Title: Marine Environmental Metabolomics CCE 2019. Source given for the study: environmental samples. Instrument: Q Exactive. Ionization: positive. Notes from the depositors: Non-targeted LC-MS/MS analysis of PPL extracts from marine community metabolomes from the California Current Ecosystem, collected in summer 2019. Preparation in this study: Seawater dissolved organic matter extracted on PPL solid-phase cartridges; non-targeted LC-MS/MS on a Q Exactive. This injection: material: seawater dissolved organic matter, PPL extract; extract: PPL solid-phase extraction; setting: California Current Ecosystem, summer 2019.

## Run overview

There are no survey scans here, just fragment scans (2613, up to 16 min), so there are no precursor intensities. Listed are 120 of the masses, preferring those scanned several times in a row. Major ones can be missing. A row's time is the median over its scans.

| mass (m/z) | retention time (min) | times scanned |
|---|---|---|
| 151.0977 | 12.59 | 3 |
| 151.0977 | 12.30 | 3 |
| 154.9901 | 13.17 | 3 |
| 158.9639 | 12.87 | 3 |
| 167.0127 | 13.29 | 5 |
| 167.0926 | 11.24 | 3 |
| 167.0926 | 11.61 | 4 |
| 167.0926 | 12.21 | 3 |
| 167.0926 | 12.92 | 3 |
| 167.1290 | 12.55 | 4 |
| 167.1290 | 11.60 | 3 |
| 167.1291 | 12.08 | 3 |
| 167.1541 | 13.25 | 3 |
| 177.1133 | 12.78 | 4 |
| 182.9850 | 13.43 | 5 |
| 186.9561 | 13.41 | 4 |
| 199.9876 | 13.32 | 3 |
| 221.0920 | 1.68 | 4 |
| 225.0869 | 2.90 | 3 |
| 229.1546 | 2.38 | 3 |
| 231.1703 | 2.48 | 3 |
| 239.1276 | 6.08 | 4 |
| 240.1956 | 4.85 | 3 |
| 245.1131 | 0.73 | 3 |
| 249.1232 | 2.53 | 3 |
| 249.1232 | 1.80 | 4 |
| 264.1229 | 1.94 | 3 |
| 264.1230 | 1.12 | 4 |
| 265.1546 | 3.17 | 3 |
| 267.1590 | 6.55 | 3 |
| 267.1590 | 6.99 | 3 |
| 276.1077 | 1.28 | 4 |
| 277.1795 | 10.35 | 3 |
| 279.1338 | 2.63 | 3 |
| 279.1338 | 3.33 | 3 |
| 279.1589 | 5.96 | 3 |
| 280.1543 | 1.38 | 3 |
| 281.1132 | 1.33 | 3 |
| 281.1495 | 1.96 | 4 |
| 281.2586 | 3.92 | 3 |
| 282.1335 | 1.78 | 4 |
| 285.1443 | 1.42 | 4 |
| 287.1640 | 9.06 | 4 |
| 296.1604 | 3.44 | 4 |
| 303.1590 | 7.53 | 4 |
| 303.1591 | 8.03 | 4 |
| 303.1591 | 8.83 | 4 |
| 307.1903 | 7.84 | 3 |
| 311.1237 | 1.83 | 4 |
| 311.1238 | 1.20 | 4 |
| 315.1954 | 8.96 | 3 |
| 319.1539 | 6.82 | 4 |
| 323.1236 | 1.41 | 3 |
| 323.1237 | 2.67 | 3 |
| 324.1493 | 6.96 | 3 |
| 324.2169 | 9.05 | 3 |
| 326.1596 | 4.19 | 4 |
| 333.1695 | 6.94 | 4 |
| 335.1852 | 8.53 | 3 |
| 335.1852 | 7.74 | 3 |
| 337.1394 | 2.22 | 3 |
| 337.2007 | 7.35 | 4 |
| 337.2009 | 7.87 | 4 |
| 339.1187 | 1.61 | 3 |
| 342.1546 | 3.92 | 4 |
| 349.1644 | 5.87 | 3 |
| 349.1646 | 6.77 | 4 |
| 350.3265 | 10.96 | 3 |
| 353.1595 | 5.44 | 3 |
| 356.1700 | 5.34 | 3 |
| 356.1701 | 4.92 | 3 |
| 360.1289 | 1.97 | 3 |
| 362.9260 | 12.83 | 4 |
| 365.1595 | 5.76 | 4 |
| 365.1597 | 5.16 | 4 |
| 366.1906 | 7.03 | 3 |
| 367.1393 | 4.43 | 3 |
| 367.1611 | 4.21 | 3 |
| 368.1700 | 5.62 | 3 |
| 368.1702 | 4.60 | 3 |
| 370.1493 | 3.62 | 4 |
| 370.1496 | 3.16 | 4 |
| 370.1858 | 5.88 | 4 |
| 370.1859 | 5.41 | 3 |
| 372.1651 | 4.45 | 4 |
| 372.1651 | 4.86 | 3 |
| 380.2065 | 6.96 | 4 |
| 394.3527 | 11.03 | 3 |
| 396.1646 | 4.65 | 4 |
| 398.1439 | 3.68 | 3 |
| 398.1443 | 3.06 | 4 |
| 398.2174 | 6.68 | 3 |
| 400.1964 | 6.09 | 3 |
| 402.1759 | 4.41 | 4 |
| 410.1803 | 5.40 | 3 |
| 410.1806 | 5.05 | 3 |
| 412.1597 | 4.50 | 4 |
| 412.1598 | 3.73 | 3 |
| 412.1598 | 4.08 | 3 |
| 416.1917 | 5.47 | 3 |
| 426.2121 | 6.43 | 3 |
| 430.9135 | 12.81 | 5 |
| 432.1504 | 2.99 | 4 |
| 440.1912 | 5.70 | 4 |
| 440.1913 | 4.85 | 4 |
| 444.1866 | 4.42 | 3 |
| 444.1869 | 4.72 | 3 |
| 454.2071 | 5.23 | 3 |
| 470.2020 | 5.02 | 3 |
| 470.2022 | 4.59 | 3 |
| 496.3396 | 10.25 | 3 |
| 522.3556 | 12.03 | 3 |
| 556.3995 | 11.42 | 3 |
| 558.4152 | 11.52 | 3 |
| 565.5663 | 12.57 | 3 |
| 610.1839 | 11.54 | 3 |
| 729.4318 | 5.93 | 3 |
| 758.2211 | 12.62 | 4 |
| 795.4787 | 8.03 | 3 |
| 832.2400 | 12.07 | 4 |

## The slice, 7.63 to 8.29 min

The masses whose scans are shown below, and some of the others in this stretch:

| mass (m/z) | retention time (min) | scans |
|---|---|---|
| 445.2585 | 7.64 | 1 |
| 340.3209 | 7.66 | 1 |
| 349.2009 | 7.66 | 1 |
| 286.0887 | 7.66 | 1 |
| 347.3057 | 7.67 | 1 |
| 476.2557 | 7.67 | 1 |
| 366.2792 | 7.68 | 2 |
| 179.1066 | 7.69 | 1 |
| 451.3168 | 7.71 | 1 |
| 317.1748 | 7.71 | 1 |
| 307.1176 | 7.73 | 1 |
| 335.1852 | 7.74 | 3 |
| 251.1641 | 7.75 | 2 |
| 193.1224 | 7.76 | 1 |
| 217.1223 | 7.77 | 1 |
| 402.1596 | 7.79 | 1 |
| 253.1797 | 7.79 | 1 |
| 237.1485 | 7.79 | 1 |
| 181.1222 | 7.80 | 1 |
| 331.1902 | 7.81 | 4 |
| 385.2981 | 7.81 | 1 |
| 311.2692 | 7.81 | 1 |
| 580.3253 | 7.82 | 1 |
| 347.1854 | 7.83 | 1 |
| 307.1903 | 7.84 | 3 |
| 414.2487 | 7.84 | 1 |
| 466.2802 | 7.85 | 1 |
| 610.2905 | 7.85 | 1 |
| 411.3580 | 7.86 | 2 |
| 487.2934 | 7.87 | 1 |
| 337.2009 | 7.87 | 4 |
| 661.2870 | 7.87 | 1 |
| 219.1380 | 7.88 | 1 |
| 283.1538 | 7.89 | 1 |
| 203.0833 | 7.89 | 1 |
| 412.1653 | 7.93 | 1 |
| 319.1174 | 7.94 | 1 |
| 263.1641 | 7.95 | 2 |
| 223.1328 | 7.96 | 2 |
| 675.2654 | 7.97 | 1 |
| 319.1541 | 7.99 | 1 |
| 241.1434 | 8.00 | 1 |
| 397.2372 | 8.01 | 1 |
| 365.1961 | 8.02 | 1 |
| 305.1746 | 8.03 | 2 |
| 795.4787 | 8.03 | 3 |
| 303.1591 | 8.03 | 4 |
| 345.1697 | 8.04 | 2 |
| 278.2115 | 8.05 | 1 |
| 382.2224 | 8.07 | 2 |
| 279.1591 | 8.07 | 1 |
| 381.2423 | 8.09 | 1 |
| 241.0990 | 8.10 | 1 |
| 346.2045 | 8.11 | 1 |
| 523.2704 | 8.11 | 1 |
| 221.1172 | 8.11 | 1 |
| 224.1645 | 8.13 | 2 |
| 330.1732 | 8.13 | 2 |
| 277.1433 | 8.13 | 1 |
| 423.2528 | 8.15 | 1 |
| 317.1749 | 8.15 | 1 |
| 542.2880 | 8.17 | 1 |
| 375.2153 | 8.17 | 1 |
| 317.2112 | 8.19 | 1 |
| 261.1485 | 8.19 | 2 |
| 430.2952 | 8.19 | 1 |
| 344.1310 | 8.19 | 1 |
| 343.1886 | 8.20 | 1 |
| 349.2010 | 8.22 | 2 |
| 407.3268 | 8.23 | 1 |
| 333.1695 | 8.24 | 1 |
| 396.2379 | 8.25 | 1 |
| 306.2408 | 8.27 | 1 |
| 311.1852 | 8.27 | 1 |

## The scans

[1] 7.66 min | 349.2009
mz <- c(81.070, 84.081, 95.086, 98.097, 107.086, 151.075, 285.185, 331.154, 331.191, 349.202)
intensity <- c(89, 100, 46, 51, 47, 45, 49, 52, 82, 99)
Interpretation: Neutral losses: H2O to 331.191, CH2O2 + H2O to 285.185. Low-mass fragments fit 107.086 C8H11+, 98.097 C6H12N+, 95.086 C7H11+, 84.081 C5H10N+, 81.070 C6H9+. Often a marker: 84.081 (lysine or pipecolate immonium); isomers are possible. No confident formula. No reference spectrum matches.

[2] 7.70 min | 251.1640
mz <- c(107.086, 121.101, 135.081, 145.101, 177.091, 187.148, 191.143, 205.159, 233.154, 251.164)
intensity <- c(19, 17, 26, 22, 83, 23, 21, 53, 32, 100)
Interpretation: The ion is C15H23O3+.
Peak formulas, by exact mass: 107.086 = C8H11+ (loss of C7H12O3); 135.081 = C9H11O+ (loss of C6H12O2); 177.091 = C11H13O2+ (loss of C4H10O); 187.148 = C14H19+ (loss of CH2O2 + H2O); 191.143 = C13H19O+ (loss of C2H4O2); 205.159 = C14H21O+ (loss of CH2O2); 233.154 = C15H21O2+ (loss of H2O); 251.164 = C15H23O3+ precursor

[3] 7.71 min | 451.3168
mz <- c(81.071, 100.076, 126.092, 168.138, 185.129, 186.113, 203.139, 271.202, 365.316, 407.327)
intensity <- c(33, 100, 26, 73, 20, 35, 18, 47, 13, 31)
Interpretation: C25H43N2O5+; most likely C25H42N2O5 as [M+H]+. No structure assigned.
Peak formulas, by exact mass: 81.071 = C6H9+; 100.076 = C5H10NO+; 126.092 = C7H12NO+; 168.138 = C10H18NO+; 185.129 = C9H17N2O2+; 186.113 = C9H16NO3+; 203.139 = C9H19N2O3+; 271.202 = C14H27N2O3+ (loss of C11H16O2); 365.316 = C22H41N2O2+ (loss of C3H2O3); 407.327 = C24H43N2O3+ (loss of CO2)

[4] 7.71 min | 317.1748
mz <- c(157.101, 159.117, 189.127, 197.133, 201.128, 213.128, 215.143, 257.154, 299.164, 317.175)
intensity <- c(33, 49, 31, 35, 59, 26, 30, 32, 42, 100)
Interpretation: The ion is C19H25O4+.
Peak formulas, by exact mass: 159.117 = C12H15+ (loss of C7H10O4); 189.127 = C13H17O+ (loss of C6H8O3); 197.133 = C15H17+ (loss of C4H8O4); 201.128 = C14H17O+ (loss of C5H8O3); 213.128 = C15H17O+ (loss of C4H8O3); 215.143 = C15H19O+ (loss of C4H6O3); 257.154 = C17H21O2+ (loss of C2H4O2); 299.164 = C19H23O3+ (loss of H2O); 317.175 = C19H25O4+ precursor

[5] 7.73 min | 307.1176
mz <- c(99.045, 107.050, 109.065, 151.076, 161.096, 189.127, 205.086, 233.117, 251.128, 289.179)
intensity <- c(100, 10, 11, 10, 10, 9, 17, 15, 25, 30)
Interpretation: The ion is C16H19O6+.
Peak formulas, by exact mass: 99.045 = C5H7O2+; 107.050 = C7H7O+; 109.065 = C7H9O+ (loss of C9H10O5); 151.076 = C9H11O2+ (loss of C7H8O4); 161.096 = C11H13O+ (loss of C5H6O5); 189.127 = C13H17O+ (loss of C3H2O5); 205.086 = C12H13O3+ (loss of C4H6O3); 233.117 = C14H17O3+ (loss of C2H2O3); 251.128 = C14H19O4+ (loss of C2O2)

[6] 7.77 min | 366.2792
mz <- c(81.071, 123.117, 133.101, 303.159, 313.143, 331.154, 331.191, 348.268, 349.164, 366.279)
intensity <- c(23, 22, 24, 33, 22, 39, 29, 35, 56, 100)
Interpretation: Best ion formula, uncertain: C25H36NO+. This scan alone may not settle the call.
Peak formulas, by exact mass: 81.071 = C6H9+; 123.117 = C9H15+; 366.279 = C25H36NO+ precursor

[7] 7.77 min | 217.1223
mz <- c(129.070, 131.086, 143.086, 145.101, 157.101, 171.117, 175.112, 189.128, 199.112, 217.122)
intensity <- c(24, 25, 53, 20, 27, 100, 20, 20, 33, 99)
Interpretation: The ion is C14H17O2+.
Peak formulas, by exact mass: 129.070 = C10H9+ (loss of C4H8O2); 131.086 = C10H11+ (loss of C4H6O2); 143.086 = C11H11+ (loss of C3H6O2); 171.117 = C13H15+ (loss of CH2O2); 175.112 = C12H15O+ (loss of C2H2O); 189.128 = C13H17O+ (loss of CO); 199.112 = C14H15O+ (loss of H2O); 217.122 = C14H17O2+ precursor

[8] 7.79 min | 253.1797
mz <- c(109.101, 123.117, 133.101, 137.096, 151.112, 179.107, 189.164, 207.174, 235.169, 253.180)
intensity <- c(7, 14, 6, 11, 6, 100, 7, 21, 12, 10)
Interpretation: C15H25O3+; most likely C15H24O3 as [M+H]+. No structure assigned.
Peak formulas, by exact mass: 109.101 = C8H13+ (loss of C7H12O3); 123.117 = C9H15+ (loss of C6H10O3); 137.096 = C9H13O+ (loss of C6H12O2); 151.112 = C10H15O+ (loss of C5H10O2); 179.107 = C11H15O2+ (loss of C4H10O); 189.164 = C14H21+ (loss of CH2O2 + H2O); 207.174 = C14H23O+ (loss of CH2O2); 235.169 = C15H23O2+ (loss of H2O); 253.180 = C15H25O3+ precursor

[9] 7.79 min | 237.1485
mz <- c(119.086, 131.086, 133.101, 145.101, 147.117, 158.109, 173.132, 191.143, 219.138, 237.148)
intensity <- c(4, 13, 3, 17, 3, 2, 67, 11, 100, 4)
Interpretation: C14H21O3+; most likely C14H20O3 as [M+H]+. No structure assigned.
Peak formulas, by exact mass: 119.086 = C9H11+ (loss of C5H10O3); 131.086 = C10H11+ (loss of C4H10O3); 173.132 = C13H17+ (loss of CH2O2 + H2O); 191.143 = C13H19O+ (loss of CH2O2); 219.138 = C14H19O2+ (loss of H2O); 237.148 = C14H21O3+ precursor

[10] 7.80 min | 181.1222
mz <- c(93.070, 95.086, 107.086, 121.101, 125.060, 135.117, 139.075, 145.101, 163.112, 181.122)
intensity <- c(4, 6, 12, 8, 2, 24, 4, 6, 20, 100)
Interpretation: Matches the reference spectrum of Dihydroactinidiolide. Formula C11H16O2, ion [M+H]+, structure CC1(C)CCCC2(C)OC(=O)C=C12.
Peak formulas, by exact mass: 93.070 = C7H9+ (loss of C4H8O2); 95.086 = C7H11+ (loss of C4H6O2); 107.086 = C8H11+ (loss of C3H6O2); 125.060 = C7H9O2+ (loss of C4H8); 135.117 = C10H15+ (loss of CH2O2); 139.075 = C8H11O2+ (loss of C3H6); 163.112 = C11H15O+ (loss of H2O); 181.122 = C11H17O2+ precursor

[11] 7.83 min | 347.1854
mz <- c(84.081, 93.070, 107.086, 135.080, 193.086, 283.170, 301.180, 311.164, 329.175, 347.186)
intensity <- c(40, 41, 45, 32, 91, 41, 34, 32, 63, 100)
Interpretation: Neutral losses: H2O to 329.175, 2 H2O to 311.164, CH2O2 to 301.180, CH2O2 + H2O to 283.170. Low-mass fragments fit 135.080 C9H11O+, 107.086 C8H11+, 93.070 C7H9+, 84.081 C5H10N+. Often a marker: 84.081 (lysine or pipecolate immonium); isomers are possible. No confident formula. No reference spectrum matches.

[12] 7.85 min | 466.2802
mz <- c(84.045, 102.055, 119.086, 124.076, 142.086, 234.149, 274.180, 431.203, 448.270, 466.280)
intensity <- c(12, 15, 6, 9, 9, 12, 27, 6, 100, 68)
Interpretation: The ion is C25H40NO7+.
Peak formulas, by exact mass: 84.045 = C4H6NO+; 102.055 = C4H8NO2+; 119.086 = C9H11+; 124.076 = C7H10NO+; 142.086 = C7H12NO2+; 234.149 = C14H20NO2+; 274.180 = C17H24NO2+ (loss of C8H16O5); 448.270 = C25H38NO6+ (loss of H2O); 466.280 = C25H40NO7+ precursor

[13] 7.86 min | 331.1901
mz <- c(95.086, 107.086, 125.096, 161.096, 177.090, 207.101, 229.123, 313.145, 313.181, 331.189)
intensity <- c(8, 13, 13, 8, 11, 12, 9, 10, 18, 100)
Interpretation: The ion is C20H27O4+.
Peak formulas, by exact mass: 95.086 = C7H11+; 107.086 = C8H11+; 125.096 = C8H13O+; 161.096 = C11H13O+ (loss of C9H14O3); 207.101 = C12H15O3+ (loss of C8H12O); 229.123 = C15H17O2+ (loss of C5H10O2); 313.181 = C20H25O3+ (loss of H2O); 331.189 = C20H27O4+ precursor

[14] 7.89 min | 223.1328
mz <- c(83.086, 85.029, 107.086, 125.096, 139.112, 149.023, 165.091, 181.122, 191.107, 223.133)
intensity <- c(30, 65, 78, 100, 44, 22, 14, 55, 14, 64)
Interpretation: The ion is C13H19O3+.
Peak formulas, by exact mass: 83.086 = C6H11+ (loss of C7H8O3); 85.029 = C4H5O2+ (loss of C9H14O); 107.086 = C8H11+ (loss of C5H8O3); 125.096 = C8H13O+ (loss of C5H6O2); 139.112 = C9H15O+ (loss of C4H4O2); 165.091 = C10H13O2+ (loss of C3H6O); 181.122 = C11H17O2+ (loss of C2H2O); 191.107 = C12H15O2+ (loss of CH4O); 223.133 = C13H19O3+ precursor

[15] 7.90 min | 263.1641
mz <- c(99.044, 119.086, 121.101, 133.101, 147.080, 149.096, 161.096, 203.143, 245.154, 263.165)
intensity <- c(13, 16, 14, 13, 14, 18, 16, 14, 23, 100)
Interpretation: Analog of Damsin (C=C1C(=O)OC2C1CCC(C)C1CCC(=O)C12C); mass difference +14.0157, +CH2. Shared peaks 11, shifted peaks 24. That gives C16H22O3 ([M+H]+). The formula is firmer than the structure.
Peak formulas, by exact mass: 119.086 = C9H11+ (loss of C7H12O3); 147.080 = C10H11O+ (loss of C6H12O2); 149.096 = C10H13O+ (loss of C6H10O2); 161.096 = C11H13O+ (loss of C5H10O2); 203.143 = C14H19O+ (loss of C2H4O2); 245.154 = C16H21O2+ (loss of H2O); 263.165 = C16H23O3+ precursor

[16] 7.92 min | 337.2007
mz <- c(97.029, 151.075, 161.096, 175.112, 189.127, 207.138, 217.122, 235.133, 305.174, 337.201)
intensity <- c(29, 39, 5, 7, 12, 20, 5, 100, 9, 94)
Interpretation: C19H29O5+; most likely C19H28O5 as [M+H]+. No structure assigned.
Peak formulas, by exact mass: 97.029 = C5H5O2+; 151.075 = C9H11O2+ (loss of C10H18O3); 161.096 = C11H13O+ (loss of C8H16O4); 175.112 = C12H15O+ (loss of C7H14O4); 189.127 = C13H17O+ (loss of C6H12O4); 207.138 = C13H19O2+ (loss of C6H10O3); 217.122 = C14H17O2+ (loss of C5H12O3); 235.133 = C14H19O3+ (loss of C5H10O2); 337.201 = C19H29O5+ precursor

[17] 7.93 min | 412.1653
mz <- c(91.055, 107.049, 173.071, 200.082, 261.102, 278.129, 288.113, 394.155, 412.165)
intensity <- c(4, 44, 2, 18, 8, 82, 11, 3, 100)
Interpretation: [M+H]+, C25H21N3O3, O=C(Cc1ccc(O)cc1)Nc1ncc(-c2ccc(O)cc2)nc1Cc1ccccc1, Coelenteramide [level 2].
Peak formulas, by exact mass: 91.055 = C7H7+ benzyl/tropylium; 107.049 = C7H7O+ hydroxybenzyl; 200.082 = C11H10N3O+; 261.102 = C17H13N2O+ (piece *c1ncc(-c2ccc(O)cc2)nc1Cc1ccccc1); 278.129 = C17H16N3O+ (piece *Nc1ncc(-c2ccc(O)cc2)nc1Cc1ccccc1); 412.165 = C25H22N3O3+ precursor

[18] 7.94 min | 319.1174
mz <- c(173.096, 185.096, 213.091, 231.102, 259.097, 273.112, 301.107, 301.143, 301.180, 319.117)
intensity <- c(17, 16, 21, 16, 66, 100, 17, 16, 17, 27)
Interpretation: C17H19O6+; most likely C17H18O6 as [M+H]+. No structure assigned.
Peak formulas, by exact mass: 173.096 = C12H13O+ (loss of C5H6O5); 185.096 = C13H13O+ (loss of C4H6O5); 213.091 = C14H13O2+ (loss of C3H6O4); 231.102 = C14H15O3+ (loss of C3H4O3); 259.097 = C15H15O4+ (loss of C2H4O2); 273.112 = C16H17O4+ (loss of CH2O2); 301.107 = C17H17O5+ (loss of H2O); 319.117 = C17H19O6+ precursor

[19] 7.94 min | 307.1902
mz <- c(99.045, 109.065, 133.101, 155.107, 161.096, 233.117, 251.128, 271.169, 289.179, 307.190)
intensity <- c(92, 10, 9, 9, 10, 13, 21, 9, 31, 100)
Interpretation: The ion is C18H27O4+.
Peak formulas, by exact mass: 99.045 = C5H7O2+; 109.065 = C7H9O+ (loss of C11H18O3); 155.107 = C9H15O2+ (loss of C9H12O2); 161.096 = C11H13O+ (loss of C7H14O3); 233.117 = C14H17O3+ (loss of C4H10O); 251.128 = C14H19O4+ (loss of C4H8); 271.169 = C18H23O2+ (loss of 2 H2O); 307.190 = C18H27O4+ precursor

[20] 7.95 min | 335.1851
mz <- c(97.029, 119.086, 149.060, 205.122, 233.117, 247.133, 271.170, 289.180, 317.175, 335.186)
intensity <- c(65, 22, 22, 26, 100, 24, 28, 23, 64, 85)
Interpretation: The ion is C19H27O5+.
Peak formulas, by exact mass: 97.029 = C5H5O2+; 119.086 = C9H11+; 149.060 = C9H9O2+ (loss of C10H18O3); 205.122 = C13H17O2+ (loss of C6H10O3); 233.117 = C14H17O3+ (loss of C5H10O2); 247.133 = C15H19O3+ (loss of C4H8O2); 271.170 = C18H23O2+ (loss of CH2O2 + H2O); 289.180 = C18H25O3+ (loss of CH2O2); 317.175 = C19H25O4+ (loss of H2O); 335.186 = C19H27O5+ precursor

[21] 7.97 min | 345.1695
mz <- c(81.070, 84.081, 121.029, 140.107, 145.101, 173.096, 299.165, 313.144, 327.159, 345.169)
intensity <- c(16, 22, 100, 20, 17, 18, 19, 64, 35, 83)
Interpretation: Formula only (level 4): ion C20H25O5+; adduct uncertain.
Peak formulas, by exact mass: 81.070 = C6H9+; 121.029 = C7H5O2+; 173.096 = C12H13O+ (loss of C8H12O4); 299.165 = C19H23O3+ (loss of CH2O2); 313.144 = C19H21O4+ (loss of CH4O); 327.159 = C20H23O4+ (loss of H2O); 345.169 = C20H25O5+ precursor

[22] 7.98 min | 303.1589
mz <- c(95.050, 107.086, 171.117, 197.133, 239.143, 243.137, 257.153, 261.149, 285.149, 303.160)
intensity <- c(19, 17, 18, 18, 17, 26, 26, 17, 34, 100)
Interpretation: The ion is C18H23O4+.
Peak formulas, by exact mass: 95.050 = C6H7O+; 107.086 = C8H11+ (loss of C10H12O4); 171.117 = C13H15+ (loss of C5H8O4); 197.133 = C15H17+ (loss of C3H6O4); 239.143 = C17H19O+ (loss of CH2O2 + H2O); 257.153 = C17H21O2+ (loss of CH2O2); 261.149 = C16H21O3+ (loss of C2H2O); 285.149 = C18H21O3+ (loss of H2O); 303.160 = C18H23O4+ precursor

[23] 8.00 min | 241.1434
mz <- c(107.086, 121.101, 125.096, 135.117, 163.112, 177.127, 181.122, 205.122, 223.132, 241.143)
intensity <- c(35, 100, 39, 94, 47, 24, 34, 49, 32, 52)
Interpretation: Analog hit: 12-hydroxyjasmonic acid | O=C(O)CC1CCC(=O)C1CC=CCCO | [M+H]+ | delta +14.0157 | +CH2. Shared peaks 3, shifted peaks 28. Formula C13H20O4, [M+H]+. Treat the relationship as a lead only.
Peak formulas, by exact mass: 107.086 = C8H11+ (loss of C5H10O4); 135.117 = C10H15+ (loss of C3H6O4); 163.112 = C11H15O+ (loss of C2H6O3); 177.127 = C12H17O+ (loss of CH2O2 + H2O); 181.122 = C11H17O2+ (loss of C2H4O2); 205.122 = C13H17O2+ (loss of 2 H2O); 241.143 = C13H21O4+ precursor

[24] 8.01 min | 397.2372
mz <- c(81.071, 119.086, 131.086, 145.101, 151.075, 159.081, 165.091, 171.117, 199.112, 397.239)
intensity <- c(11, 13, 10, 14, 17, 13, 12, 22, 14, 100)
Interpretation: C25H33O4+; most likely C25H32O4 as [M+H]+. No structure assigned.
Peak formulas, by exact mass: 81.071 = C6H9+; 119.086 = C9H11+; 131.086 = C10H11+; 151.075 = C9H11O2+; 159.081 = C11H11O+; 165.091 = C10H13O2+; 171.117 = C13H15+; 199.112 = C14H15O+ (loss of C11H18O3); 397.239 = C25H33O4+ precursor

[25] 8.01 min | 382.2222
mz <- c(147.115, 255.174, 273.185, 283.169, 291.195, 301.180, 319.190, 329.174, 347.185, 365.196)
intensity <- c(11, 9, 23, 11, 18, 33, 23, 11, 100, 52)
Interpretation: C20H32NO6+; most likely C20H28O6 as [M+NH4]+. No structure assigned.
Peak formulas, by exact mass: 255.174 = C18H23O+; 273.185 = C18H25O2+ (loss of C2H7NO4); 283.169 = C19H23O2+; 347.185 = C20H27O5+ (loss of H2O + NH3); 365.196 = C20H29O6+ (loss of NH3)

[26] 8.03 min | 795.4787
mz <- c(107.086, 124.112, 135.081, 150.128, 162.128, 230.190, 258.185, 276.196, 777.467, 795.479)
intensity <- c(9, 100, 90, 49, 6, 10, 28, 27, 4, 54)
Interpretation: Low-mass fragments fit 162.128 C11H16N+, 150.128 C10H16N+, 135.081 C9H11O+, 124.112 C8H14N+, 107.086 C8H11+. No confident formula. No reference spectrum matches.

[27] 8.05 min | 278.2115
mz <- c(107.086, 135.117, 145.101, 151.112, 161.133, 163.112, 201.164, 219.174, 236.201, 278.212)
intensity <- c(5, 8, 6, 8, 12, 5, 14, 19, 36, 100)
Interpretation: The ion is C17H28NO2+.
Peak formulas, by exact mass: 107.086 = C8H11+ (loss of C9H17NO2); 135.117 = C10H15+ (loss of C7H13NO2); 151.112 = C10H15O+ (loss of C7H13NO); 161.133 = C12H17+ (loss of C5H11NO2); 163.112 = C11H15O+ (loss of C6H13NO); 201.164 = C15H21+ (loss of C2H7NO2); 219.174 = C15H23O+ (loss of C2H5NO); 236.201 = C15H26NO+ (loss of C2H2O); 278.212 = C17H28NO2+ precursor

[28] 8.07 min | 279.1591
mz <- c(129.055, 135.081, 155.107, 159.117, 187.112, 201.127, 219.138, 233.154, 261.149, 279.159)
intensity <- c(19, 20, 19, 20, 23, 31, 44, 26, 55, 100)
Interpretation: C16H23O4+; most likely C16H22O4 as [M+H]+. No structure assigned.
Peak formulas, by exact mass: 129.055 = C6H9O3+ (loss of C10H14O); 135.081 = C9H11O+ (loss of C7H12O3); 155.107 = C9H15O2+ (loss of C7H8O2); 159.117 = C12H15+ (loss of C4H8O4); 187.112 = C13H15O+ (loss of C3H8O3); 201.127 = C14H17O+ (loss of C2H6O3); 219.138 = C14H19O2+ (loss of C2H4O2); 233.154 = C15H21O2+ (loss of CH2O2); 261.149 = C16H21O3+ (loss of H2O); 279.159 = C16H23O4+ precursor

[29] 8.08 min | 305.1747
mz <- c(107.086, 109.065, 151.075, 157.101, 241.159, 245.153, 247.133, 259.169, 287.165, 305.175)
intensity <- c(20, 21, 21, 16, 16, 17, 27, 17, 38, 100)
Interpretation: The ion is C18H25O4+.
Peak formulas, by exact mass: 107.086 = C8H11+ (loss of C10H14O4); 109.065 = C7H9O+ (loss of C11H16O3); 151.075 = C9H11O2+ (loss of C9H14O2); 241.159 = C17H21O+ (loss of CH2O2 + H2O); 245.153 = C16H21O2+ (loss of C2H4O2); 247.133 = C15H19O3+ (loss of C3H6O); 259.169 = C17H23O2+ (loss of CH2O2); 287.165 = C18H23O3+ (loss of H2O); 305.175 = C18H25O4+ precursor

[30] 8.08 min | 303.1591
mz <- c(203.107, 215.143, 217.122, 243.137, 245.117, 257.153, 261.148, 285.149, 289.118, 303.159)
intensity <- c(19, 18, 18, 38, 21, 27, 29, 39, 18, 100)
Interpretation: The ion is C18H23O4+.
Peak formulas, by exact mass: 203.107 = C13H15O2+ (loss of C5H8O2); 215.143 = C15H19O+ (loss of C3H4O3); 245.117 = C15H17O3+ (loss of C3H6O); 257.153 = C17H21O2+ (loss of CH2O2); 261.148 = C16H21O3+ (loss of C2H2O); 285.149 = C18H21O3+ (loss of H2O); 303.159 = C18H23O4+ precursor

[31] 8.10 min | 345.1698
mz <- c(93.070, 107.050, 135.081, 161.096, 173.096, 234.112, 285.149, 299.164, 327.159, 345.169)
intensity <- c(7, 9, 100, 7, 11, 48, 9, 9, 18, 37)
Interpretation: The ion is C20H25O5+.
Peak formulas, by exact mass: 93.070 = C7H9+; 107.050 = C7H7O+; 135.081 = C9H11O+; 161.096 = C11H13O+ (loss of C9H12O4); 173.096 = C12H13O+ (loss of C8H12O4); 285.149 = C18H21O3+ (loss of C2H4O2); 299.164 = C19H23O3+ (loss of CH2O2); 327.159 = C20H23O4+ (loss of H2O); 345.169 = C20H25O5+ precursor

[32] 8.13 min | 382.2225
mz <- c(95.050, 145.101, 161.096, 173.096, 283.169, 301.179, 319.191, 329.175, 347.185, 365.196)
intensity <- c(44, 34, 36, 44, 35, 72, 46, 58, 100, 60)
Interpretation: C20H32NO6+; most likely C20H28O6 as [M+NH4]+. No structure assigned.
Peak formulas, by exact mass: 95.050 = C6H7O+; 161.096 = C11H13O+; 173.096 = C12H13O+; 319.191 = C19H27O4+ (loss of CH5NO2); 329.175 = C20H25O4+ (loss of 2 H2O + NH3); 347.185 = C20H27O5+ (loss of H2O + NH3); 365.196 = C20H29O6+ (loss of NH3)

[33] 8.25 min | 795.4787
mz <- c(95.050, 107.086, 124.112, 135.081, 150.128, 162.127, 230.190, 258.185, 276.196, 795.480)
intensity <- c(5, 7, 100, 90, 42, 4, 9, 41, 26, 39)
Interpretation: Low-mass fragments fit 150.128 C10H16N+, 135.081 C9H11O+, 124.112 C8H14N+, 107.086 C8H11+. No confident formula. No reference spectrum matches.

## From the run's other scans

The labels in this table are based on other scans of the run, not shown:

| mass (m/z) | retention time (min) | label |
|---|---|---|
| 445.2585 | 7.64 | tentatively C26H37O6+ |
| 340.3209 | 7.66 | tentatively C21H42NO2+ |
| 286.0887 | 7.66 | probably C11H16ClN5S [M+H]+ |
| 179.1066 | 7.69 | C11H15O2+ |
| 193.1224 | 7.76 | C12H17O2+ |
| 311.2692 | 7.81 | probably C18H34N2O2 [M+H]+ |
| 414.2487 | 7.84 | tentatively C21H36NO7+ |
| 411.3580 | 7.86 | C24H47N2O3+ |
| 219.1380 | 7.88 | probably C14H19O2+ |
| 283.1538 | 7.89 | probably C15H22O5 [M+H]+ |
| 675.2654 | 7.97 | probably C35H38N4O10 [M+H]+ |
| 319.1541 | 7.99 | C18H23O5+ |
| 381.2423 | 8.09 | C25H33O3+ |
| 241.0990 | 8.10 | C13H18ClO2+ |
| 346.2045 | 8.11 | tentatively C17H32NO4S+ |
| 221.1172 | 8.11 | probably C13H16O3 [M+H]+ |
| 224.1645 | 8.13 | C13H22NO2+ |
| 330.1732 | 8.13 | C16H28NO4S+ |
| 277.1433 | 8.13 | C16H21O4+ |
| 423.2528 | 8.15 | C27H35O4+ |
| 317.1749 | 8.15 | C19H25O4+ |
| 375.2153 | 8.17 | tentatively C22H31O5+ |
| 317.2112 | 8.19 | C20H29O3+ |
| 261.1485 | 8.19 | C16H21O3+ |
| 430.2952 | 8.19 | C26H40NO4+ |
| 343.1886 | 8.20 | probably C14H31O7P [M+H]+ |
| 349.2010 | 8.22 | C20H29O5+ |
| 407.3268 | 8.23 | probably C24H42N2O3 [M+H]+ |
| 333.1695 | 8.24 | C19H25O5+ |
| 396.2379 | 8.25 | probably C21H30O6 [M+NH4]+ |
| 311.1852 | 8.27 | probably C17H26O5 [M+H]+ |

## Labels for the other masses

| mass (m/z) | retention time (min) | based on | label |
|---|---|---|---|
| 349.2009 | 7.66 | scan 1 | unlabelled |
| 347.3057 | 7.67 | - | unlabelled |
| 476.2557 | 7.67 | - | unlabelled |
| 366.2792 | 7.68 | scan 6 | tentatively C25H36NO+ |
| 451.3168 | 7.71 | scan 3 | probably C25H42N2O5 [M+H]+ |
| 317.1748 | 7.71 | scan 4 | C19H25O4+ |
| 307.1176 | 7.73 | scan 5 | C16H19O6+ |
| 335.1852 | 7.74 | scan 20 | C19H27O5+ |
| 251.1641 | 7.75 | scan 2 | C15H23O3+ |
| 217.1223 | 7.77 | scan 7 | C14H17O2+ |
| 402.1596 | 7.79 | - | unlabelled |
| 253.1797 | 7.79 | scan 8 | probably C15H24O3 [M+H]+ |
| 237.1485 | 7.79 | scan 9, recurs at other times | probably C14H20O3 [M+H]+ (perhaps background, or a peak's tail) |
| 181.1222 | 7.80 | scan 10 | putatively Dihydroactinidiolide, C11H16O2 [M+H]+ |
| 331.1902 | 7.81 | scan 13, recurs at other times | C20H27O4+ (perhaps background, or a peak's tail) |
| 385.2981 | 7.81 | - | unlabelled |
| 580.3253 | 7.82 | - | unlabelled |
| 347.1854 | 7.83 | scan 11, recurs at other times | unlabelled (perhaps background, or a peak's tail) |
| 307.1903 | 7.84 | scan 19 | C18H27O4+ |
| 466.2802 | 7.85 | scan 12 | C25H40NO7+ |
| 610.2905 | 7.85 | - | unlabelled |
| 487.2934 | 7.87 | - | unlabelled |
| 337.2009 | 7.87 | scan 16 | probably C19H28O5 [M+H]+ |
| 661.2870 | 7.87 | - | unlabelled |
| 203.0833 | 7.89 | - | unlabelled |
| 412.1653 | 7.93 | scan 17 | putatively Coelenteramide, C25H21N3O3 [M+H]+ |
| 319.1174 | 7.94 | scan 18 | probably C17H18O6 [M+H]+ |
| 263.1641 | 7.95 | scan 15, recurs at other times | probably C16H22O3 [M+H]+ (perhaps background, or a peak's tail) |
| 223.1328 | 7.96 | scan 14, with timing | probably [M+H-H2O]+ of the molecule that gives 241.1434 (C13H20O4) |
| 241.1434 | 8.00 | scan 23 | probably C13H20O4 [M+H]+ |
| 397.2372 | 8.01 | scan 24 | probably C25H32O4 [M+H]+ |
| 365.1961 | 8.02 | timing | probably [M+H]+ of the molecule that gives 382.2224 (C20H28O6) |
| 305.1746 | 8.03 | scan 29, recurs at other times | C18H25O4+ (perhaps background, or a peak's tail) |
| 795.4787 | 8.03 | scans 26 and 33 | unlabelled |
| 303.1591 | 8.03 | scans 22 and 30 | C18H23O4+ |
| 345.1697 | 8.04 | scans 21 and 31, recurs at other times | C20H25O5+ (perhaps background, or a peak's tail) |
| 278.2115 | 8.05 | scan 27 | C17H28NO2+ |
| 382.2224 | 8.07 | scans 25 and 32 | probably C20H28O6 [M+NH4]+ |
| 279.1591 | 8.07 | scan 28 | probably C16H22O4 [M+H]+ |
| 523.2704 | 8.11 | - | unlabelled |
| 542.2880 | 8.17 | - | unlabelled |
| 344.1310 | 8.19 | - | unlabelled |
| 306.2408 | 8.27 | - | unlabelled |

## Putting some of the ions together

- At 8.00 min, 2 masses probably come from one molecule, C13H20O4: 241.1434 [M+H]+ and 223.1328 [M+H-H2O]+.
- At 8.07 min, 2 masses probably come from one molecule, C20H28O6: 382.2224 [M+NH4]+ and 365.1961 [M+H]+.